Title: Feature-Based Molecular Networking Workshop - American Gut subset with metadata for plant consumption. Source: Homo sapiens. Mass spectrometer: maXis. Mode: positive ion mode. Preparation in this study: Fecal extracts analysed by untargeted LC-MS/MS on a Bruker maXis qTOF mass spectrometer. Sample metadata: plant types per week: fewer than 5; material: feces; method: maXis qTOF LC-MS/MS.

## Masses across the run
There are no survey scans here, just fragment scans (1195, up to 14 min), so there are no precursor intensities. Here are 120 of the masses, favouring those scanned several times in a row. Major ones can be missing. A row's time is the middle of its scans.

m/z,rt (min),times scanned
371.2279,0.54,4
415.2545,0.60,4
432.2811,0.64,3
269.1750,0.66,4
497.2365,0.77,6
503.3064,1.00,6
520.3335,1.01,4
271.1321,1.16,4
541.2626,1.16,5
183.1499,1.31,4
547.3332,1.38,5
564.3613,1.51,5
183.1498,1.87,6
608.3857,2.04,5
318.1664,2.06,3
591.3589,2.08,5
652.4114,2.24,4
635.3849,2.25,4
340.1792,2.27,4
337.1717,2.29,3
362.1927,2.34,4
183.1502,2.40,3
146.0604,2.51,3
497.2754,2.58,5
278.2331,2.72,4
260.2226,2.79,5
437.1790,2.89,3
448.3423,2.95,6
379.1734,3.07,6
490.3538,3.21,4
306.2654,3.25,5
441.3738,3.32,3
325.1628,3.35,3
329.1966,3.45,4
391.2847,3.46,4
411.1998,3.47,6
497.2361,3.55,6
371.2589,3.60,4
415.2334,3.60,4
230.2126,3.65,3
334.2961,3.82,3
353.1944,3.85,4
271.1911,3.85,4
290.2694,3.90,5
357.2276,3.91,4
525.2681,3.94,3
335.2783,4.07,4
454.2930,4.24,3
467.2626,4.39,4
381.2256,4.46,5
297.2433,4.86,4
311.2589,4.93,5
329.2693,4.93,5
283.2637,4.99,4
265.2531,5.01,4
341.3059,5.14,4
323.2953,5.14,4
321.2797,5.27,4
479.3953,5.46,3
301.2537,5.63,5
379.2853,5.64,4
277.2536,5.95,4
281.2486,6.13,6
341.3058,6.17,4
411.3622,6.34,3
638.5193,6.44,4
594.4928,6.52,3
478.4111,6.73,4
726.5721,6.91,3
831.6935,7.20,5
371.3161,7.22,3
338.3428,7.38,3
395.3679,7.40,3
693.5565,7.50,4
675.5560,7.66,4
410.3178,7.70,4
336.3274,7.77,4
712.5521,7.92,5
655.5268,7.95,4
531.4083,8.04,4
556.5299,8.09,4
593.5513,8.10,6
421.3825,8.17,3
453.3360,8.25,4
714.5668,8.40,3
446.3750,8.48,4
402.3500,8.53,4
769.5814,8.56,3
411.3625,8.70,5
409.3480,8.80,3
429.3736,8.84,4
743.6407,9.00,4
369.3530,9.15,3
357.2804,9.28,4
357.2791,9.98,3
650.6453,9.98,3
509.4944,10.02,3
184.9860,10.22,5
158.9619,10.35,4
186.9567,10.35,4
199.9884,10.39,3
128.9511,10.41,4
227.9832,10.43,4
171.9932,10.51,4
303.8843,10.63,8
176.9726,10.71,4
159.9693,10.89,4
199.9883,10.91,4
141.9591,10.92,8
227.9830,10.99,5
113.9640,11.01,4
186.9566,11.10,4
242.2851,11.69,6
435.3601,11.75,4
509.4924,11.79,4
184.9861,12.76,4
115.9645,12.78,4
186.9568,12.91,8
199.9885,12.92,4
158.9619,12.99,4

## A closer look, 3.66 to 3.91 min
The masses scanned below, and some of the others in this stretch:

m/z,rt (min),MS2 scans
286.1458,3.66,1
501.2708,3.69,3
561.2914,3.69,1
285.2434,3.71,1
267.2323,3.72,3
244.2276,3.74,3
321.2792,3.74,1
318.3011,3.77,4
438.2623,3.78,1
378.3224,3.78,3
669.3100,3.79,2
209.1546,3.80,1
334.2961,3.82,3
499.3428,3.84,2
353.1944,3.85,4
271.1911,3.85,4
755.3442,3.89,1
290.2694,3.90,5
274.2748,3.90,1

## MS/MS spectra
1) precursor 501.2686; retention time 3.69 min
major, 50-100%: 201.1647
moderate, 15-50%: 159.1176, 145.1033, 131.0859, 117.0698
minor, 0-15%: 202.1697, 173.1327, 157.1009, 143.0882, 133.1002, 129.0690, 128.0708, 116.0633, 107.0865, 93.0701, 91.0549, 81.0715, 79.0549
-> C25H41O10+; most likely C25H40O10 as [M+H]+. No structure assigned. Confidence 0.78.
Fragment ions: 79.0549 C6H7+; 91.0549 C7H7+; 93.0701 C7H9+; 107.0865 C8H11+; 117.0698 C9H9+; 131.0859 C10H11+; 157.1009 C12H13+; 159.1176 C12H15+; 173.1327 C13H17+; 201.1647 C15H21+

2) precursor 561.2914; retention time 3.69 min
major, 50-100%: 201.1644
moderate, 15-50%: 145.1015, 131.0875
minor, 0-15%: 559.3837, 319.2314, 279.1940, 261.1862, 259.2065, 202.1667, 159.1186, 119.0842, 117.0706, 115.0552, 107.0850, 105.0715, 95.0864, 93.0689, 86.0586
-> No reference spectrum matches. Formula: undetermined. By mass alone: 145.1015 C11H13+, 117.0706 C9H9+, 95.0864 C7H11+.

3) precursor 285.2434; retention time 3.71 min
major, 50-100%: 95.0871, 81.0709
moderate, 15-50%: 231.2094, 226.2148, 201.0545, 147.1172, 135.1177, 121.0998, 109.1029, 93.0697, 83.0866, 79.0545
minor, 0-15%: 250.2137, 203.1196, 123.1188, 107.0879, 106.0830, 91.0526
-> Ion formula probably C17H33O3+. This ion alone may not settle the call.

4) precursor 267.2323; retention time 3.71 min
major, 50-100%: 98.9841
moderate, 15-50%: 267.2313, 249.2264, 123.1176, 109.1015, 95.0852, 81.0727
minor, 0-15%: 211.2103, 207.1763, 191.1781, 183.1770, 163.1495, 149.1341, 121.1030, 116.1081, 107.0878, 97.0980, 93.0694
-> Ion formula probably C17H31O2+. Some main peaks are unassigned, so the spectrum may be mixed.

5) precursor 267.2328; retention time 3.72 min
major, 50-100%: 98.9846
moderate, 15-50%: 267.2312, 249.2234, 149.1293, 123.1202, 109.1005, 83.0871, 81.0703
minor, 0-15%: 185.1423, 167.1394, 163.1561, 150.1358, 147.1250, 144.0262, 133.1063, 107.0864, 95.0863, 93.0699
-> C17H31O2+; most likely C17H30O2 as [M+H]+. No structure assigned. Some main peaks are unassigned, so the spectrum may be mixed.

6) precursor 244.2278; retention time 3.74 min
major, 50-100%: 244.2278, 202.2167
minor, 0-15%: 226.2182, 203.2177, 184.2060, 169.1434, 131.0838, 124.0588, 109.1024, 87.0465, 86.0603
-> Composition C14H30NO2+; not identified further. This scan alone may not settle the call. Confidence 0.93.
Fragment ions: 86.0603 C4H8NO+; 184.2060 C12H26N+ loss of C2H4O2; 202.2167 C12H28NO+ loss of C2H2O; 226.2182 C14H28NO+ loss of H2O; 244.2278 C14H30NO2+ precursor

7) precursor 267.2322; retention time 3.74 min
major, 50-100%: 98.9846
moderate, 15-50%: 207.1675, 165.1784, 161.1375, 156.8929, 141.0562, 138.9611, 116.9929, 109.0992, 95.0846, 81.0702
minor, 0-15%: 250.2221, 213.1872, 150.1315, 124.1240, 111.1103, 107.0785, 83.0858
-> C17H31O2+; most likely C17H30O2 as [M+H]+. No structure assigned. Some main peaks are unassigned, so the spectrum may be mixed.

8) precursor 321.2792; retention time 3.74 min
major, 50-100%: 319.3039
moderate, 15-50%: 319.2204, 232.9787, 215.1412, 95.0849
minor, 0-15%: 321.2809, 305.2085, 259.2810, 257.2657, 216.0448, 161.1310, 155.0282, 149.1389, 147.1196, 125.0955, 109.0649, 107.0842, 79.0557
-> Ion formula probably C21H37O2+. Some main peaks are unassigned, so the spectrum may be mixed.

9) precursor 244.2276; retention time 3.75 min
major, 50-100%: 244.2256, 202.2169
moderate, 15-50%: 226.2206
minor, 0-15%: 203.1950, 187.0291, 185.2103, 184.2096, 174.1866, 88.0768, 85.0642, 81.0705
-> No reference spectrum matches. Ranked ion formulas (unconfirmed): C14H30NO2+ 0.90. The first would be C14H29NO2 as [M+H]+. Assuming C14H30NO2+: fragment formulas: 202.2169 C12H28NO+, 174.1866 C10H24NO+, 88.0768 C4H10NO+, 85.0642 C5H9O+, 81.0705 C6H9+. Precursor loses C2H2O to 202.2169.

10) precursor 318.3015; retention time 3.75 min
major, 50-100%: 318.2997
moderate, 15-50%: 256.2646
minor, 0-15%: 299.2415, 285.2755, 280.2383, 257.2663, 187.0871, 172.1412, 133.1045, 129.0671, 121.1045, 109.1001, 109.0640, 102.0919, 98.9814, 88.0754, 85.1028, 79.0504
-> Composition C18H40NO3+; not identified further. Confidence 0.97.
Fragment ions: 88.0754 C4H10NO+; 102.0919 C5H12NO+; 109.0640 C7H9O+; 256.2646 C16H34NO+ loss of C2H6O2; 318.2997 C18H40NO3+ precursor

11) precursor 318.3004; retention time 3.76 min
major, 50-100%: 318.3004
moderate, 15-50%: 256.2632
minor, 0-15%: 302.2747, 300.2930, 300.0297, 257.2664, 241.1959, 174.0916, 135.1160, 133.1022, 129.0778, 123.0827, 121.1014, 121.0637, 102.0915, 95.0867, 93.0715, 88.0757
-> C18H40NO3+; most likely C18H39NO3 as [M+H]+. No structure assigned. Confidence 0.76.
Fragment ions: 88.0757 C4H10NO+; 95.0867 C7H11+; 102.0915 C5H12NO+; 121.1014 C9H13+; 133.1022 C10H13+; 135.1160 C10H15+; 256.2632 C16H34NO+ loss of C2H6O2; 318.3004 C18H40NO3+ precursor

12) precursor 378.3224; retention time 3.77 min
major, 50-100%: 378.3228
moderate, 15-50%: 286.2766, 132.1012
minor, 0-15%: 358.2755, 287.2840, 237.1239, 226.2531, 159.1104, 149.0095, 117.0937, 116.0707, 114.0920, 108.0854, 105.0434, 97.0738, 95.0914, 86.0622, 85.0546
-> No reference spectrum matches. Ranked ion formulas (unconfirmed): C20H44NO5+ 0.53. Assuming C20H44NO5+: assigned product ions: 286.2766 C17H36NO2+, 226.2531 C15H32N+.

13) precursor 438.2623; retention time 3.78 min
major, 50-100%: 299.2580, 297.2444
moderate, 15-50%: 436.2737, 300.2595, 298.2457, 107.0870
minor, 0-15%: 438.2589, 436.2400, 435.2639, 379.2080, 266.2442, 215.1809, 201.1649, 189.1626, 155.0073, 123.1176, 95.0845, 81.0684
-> Level 3: LPE 15:1 | C20H40NO7P | [M+H]+.
Fragment ions: 107.0870 C8H11+; 123.1176 C9H15+; 201.1649 C15H21+; 215.1809 C16H23+; 297.2444 C18H33O3+; 299.2580 C18H35O3+; 438.2589 C20H41NO7P+ precursor

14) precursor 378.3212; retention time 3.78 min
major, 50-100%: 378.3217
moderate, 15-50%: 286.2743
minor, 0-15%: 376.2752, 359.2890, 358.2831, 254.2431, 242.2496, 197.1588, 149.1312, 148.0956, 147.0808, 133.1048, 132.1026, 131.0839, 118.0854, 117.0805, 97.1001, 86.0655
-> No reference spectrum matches. Ranked ion formulas (unconfirmed): C20H44NO5+ 0.22. By mass alone: 118.0854 C5H12NO2+.

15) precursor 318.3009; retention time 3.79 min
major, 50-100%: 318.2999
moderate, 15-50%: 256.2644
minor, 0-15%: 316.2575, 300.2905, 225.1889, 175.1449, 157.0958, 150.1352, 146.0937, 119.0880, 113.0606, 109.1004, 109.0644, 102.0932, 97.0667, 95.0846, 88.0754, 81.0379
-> Composition C18H40NO3+; not identified further. Confidence 0.98.
Fragment ions: 88.0754 C4H10NO+; 95.0846 C7H11+; 109.0644 C7H9O+; 109.1004 C8H13+; 113.0606 C6H9O2+; 256.2644 C16H34NO+ loss of C2H6O2; 300.2905 C18H38NO2+ loss of H2O; 318.2999 C18H40NO3+ precursor

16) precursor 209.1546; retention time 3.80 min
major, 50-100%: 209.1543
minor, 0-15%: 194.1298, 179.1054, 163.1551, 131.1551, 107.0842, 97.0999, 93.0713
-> Ion formula probably C13H21O2+. This spectrum alone may not be enough to confirm it.

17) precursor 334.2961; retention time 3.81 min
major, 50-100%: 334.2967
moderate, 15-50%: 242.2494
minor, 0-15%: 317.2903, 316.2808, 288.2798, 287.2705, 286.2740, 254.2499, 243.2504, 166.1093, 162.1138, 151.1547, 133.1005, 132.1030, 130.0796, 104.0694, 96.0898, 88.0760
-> C18H40NO4+; most likely C18H39NO4 as [M+H]+. No structure assigned. Confidence 0.85.
Possible structures for C18H39NO4 [M+H]+ (probability): 0.12 CCCCCCCCCCCC[N+]([O-])(CCO)CCOCCO (in silico); 0.12 3-[2,3-dihydroxypropyl(dodecyl)amino]propane-1,2-diol, CCCCCCCCCCCCN(CC(O)CO)CC(O)CO; 0.76 not listed
Fragment ions: 88.0760 C4H10NO+; 132.1030 C6H14NO2+; 133.1005 C10H13+; 162.1138 C7H16NO3+; 242.2494 C15H32NO+ loss of C3H8O3; 254.2499 C16H32NO+; 286.2740 C17H36NO2+ loss of CH4O2; 334.2967 C18H40NO4+ precursor

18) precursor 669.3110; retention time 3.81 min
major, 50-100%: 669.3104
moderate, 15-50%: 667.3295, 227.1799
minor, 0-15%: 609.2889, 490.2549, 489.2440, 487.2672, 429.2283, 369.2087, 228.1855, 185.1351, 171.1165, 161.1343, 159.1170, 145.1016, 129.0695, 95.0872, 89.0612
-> Ion formula probably C31H50NaO14+. This scan alone may not settle the call. Confidence 0.66.
Fragment ions: 129.0695 C10H9+; 145.1016 C11H13+; 159.1170 C12H15+; 171.1165 C13H15+; 227.1799 C17H23+; 429.2283 C23H34NaO6+; 489.2440 C25H38NaO8+; 490.2549 C25H39NaO8+•; 609.2889 C29H46NaO12+ loss of C2H4O2; 669.3104 C31H50NaO14+ precursor

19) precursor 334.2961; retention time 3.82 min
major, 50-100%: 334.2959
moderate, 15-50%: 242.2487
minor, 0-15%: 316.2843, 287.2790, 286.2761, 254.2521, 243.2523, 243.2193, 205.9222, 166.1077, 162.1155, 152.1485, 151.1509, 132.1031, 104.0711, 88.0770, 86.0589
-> Composition C18H40NO4+; not identified further. Confidence 0.98.
Fragment ions: 88.0770 C4H10NO+; 104.0711 C4H10NO2+; 132.1031 C6H14NO2+; 166.1077 C6H16NO4+; 242.2487 C15H32NO+ loss of C3H8O3; 286.2761 C17H36NO2+ loss of CH4O2; 316.2843 C18H38NO3+ loss of H2O; 334.2959 C18H40NO4+ precursor

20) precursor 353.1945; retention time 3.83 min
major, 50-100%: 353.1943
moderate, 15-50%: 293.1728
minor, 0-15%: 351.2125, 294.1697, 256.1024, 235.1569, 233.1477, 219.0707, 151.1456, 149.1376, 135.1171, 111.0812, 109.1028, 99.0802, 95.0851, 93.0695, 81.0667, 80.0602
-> C17H30NaO6+; most likely C17H30O6 as [M+Na]+. No structure assigned. Confidence 0.93.
Possible structures for C17H30O6 [M+Na]+ (probability): 0.11 (3,7-diacetyloxy-2,8-dimethylnonan-5-yl) acetate, CC(=O)OC(CC(OC(C)=O)C(C)C)CC(OC(C)=O)C(C)C; 0.11 2,2-bis(acetyloxymethyl)nonyl acetate, CCCCCCCC(COC(C)=O)(COC(C)=O)COC(C)=O; 0.78 not listed
Fragment ions: 93.0695 C7H9+; 95.0851 C7H11+; 99.0802 C6H11O+; 111.0812 C7H11O+; 135.1171 C10H15+; 293.1728 C15H26NaO4+ loss of C2H4O2; 353.1943 C17H30NaO6+ precursor

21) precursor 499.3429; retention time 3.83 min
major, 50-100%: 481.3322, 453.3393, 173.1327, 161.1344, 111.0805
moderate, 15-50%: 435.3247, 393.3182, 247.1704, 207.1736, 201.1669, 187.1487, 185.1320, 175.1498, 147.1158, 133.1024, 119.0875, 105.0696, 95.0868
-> C31H47O5+; most likely C31H46O5 as [M+H]+. No structure assigned. Confidence 0.84.
Fragment ions: 95.0868 C7H11+; 105.0696 C8H9+; 111.0805 C7H11O+; 133.1024 C10H13+; 173.1327 C13H17+; 175.1498 C13H19+; 185.1320 C14H17+; 187.1487 C14H19+; 207.1736 C14H23O+; 247.1704 C16H23O2+; 393.3182 C28H41O+; 435.3247 C30H43O2+ loss of CH2O2 + H2O; 453.3393 C30H45O3+ loss of CH2O2; 481.3322 C31H45O4+ loss of H2O

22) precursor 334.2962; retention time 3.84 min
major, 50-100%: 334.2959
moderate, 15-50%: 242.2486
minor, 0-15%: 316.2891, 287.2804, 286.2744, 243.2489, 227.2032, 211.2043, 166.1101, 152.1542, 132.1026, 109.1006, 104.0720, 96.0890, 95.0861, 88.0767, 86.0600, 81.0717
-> C18H40NO4+; most likely C18H39NO4 as [M+H]+. No structure assigned. Confidence 0.84.
Possible structures for C18H39NO4 [M+H]+ (probability): 0.12 CCCCCCCCCCCC[N+]([O-])(CCO)CCOCCO (in silico); 0.12 3-[2,3-dihydroxypropyl(dodecyl)amino]propane-1,2-diol, CCCCCCCCCCCCN(CC(O)CO)CC(O)CO; 0.76 not listed
Fragment ions: 86.0600 C4H8NO+; 88.0767 C4H10NO+; 95.0861 C7H11+; 104.0720 C4H10NO2+; 109.1006 C8H13+; 132.1026 C6H14NO2+; 242.2486 C15H32NO+ loss of C3H8O3; 286.2744 C17H36NO2+ loss of CH4O2; 334.2959 C18H40NO4+ precursor

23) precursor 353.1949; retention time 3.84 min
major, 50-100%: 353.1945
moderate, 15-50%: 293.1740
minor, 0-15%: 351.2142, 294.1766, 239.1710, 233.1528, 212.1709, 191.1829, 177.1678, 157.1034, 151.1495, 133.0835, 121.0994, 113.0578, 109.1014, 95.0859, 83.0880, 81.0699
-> C17H30NaO6+; most likely C17H30O6 as [M+Na]+. No structure assigned. Confidence 0.96.
Possible structures for C17H30O6 [M+Na]+ (probability): 0.11 (3,7-diacetyloxy-2,8-dimethylnonan-5-yl) acetate, CC(=O)OC(CC(OC(C)=O)C(C)C)CC(OC(C)=O)C(C)C; 0.11 2,2-bis(acetyloxymethyl)nonyl acetate, CCCCCCCC(COC(C)=O)(COC(C)=O)COC(C)=O; 0.78 not listed
Fragment ions: 81.0699 C6H9+; 95.0859 C7H11+; 109.1014 C8H13+; 113.0578 C4H10NaO2+; 151.1495 C11H19+; 293.1740 C15H26NaO4+ loss of C2H4O2; 353.1945 C17H30NaO6+ precursor

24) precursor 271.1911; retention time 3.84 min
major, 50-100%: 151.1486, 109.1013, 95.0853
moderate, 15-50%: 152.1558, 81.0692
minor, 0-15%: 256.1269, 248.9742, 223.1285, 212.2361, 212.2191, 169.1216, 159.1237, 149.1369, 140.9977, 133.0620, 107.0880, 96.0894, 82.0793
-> C15H27O4+; most likely C15H26O4 as [M+H]+. No structure assigned. Confidence 0.90.
Possible structures for C15H26O4 [M+H]+ (probability): 0.08 [(Z)-2-acetyloxyundec-5-enyl] acetate, CCCCCC=CCCC(COC(C)=O)OC(C)=O; 0.04 CC(=O)OCCC1C(C)(C)CCCC1(C)OC(C)=O; 0.03 CCCCCC=CCC(CCOC(C)=O)OC(C)=O (in silico); 0.85 not listed
Fragment ions: 81.0692 C6H9+; 95.0853 C7H11+; 109.1013 C8H13+; 151.1486 C11H19+; 169.1216 C10H17O2+

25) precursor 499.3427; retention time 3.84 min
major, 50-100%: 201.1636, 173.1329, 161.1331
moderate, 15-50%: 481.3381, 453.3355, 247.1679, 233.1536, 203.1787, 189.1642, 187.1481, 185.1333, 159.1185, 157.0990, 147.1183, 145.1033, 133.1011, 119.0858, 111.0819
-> C31H47O5+; most likely C31H46O5 as [M+H]+. No structure assigned. Confidence 0.82.
Fragment ions: 111.0819 C7H11O+; 119.0858 C9H11+; 133.1011 C10H13+; 147.1183 C11H15+; 161.1331 C12H17+; 173.1329 C13H17+; 185.1333 C14H17+; 187.1481 C14H19+; 189.1642 C14H21+; 201.1636 C15H21+; 203.1787 C15H23+; 233.1536 C15H21O2+; 453.3355 C30H45O3+ loss of CH2O2

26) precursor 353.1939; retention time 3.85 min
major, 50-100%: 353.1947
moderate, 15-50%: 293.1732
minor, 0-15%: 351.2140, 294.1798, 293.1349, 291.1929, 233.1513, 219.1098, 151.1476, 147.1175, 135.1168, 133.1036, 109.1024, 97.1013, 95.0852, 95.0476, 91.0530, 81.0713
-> C17H30NaO6+; most likely C17H30O6 as [M+Na]+. No structure assigned. Confidence 0.94.
Possible structures for C17H30O6 [M+Na]+ (probability): 0.11 (3,7-diacetyloxy-2,8-dimethylnonan-5-yl) acetate, CC(=O)OC(CC(OC(C)=O)C(C)C)CC(OC(C)=O)C(C)C; 0.11 2,2-bis(acetyloxymethyl)nonyl acetate, CCCCCCCC(COC(C)=O)(COC(C)=O)COC(C)=O; 0.78 not listed
Fragment ions: 95.0476 C4H8NaO+; 95.0852 C7H11+; 97.1013 C7H13+; 109.1024 C8H13+; 135.1168 C10H15+; 147.1175 C11H15+; 151.1476 C11H19+; 233.1513 C13H22NaO2+; 291.1929 C16H28NaO3+ loss of CH2O3; 293.1349 C14H22NaO5+ loss of C3H8O; 293.1732 C15H26NaO4+ loss of C2H4O2; 353.1947 C17H30NaO6+ precursor

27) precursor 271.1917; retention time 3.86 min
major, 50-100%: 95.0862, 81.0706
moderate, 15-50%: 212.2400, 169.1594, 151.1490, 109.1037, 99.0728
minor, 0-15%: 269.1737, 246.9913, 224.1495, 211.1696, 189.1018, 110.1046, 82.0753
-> C15H27O4+; most likely C15H26O4 as [M+H]+. No structure assigned. Confidence 0.88.
Possible structures for C15H26O4 [M+H]+ (probability): 0.08 [(Z)-2-acetyloxyundec-5-enyl] acetate, CCCCCC=CCCC(COC(C)=O)OC(C)=O; 0.04 CC(=O)OCCC1C(C)(C)CCCC1(C)OC(C)=O; 0.03 CCCCCC=CCC(CCOC(C)=O)OC(C)=O (in silico); 0.85 not listed
Fragment ions: 81.0706 C6H9+; 95.0862 C7H11+; 151.1490 C11H19+; 169.1594 C11H21O+; 211.1696 C13H23O2+ loss of C2H4O2

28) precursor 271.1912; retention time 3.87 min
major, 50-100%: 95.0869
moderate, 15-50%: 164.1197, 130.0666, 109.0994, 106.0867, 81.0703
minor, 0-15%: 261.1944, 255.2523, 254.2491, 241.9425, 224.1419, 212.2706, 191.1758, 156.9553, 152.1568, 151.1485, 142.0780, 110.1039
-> Ion formula probably C15H27O4+. Confidence 0.61.
Fragment ions: 81.0703 C6H9+; 95.0869 C7H11+; 151.1485 C11H19+; 164.1197 C11H16O+•; 224.1419 C13H20O3+•

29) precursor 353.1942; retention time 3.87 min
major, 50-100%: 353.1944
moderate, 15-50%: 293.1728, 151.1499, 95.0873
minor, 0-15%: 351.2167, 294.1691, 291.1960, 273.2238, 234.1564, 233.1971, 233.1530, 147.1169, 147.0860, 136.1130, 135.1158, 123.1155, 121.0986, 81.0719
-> Ion formula probably C17H30NaO6+.

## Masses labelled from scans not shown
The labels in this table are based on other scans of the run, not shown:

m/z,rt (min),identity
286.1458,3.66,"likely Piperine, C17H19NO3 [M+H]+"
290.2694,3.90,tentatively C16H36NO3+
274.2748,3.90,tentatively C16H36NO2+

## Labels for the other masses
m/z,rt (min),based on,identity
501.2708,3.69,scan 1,probably C25H40O10 [M+H]+
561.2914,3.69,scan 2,not assigned
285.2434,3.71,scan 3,tentatively C17H33O3+
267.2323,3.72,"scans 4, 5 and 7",probably C17H30O2 [M+H]+ (the spectrum may be mixed)
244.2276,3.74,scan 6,probably C14H30NO2+
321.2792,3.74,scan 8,tentatively C21H37O2+ (the spectrum may be mixed)
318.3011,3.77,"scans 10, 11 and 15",probably C18H39NO3 [M+H]+
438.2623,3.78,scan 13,"LPE 15:1, C20H40NO7P [M+H]+"
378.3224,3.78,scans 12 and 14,not assigned
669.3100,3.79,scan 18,tentatively C31H50NaO14+
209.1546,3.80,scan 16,tentatively C13H21O2+
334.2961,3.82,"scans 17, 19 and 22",probably C18H39NO4 [M+H]+
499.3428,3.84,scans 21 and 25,probably C31H46O5 [M+H]+
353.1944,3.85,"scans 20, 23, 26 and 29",probably C17H30O6 [M+Na]+
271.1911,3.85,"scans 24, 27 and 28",probably C15H26O4 [M+H]+
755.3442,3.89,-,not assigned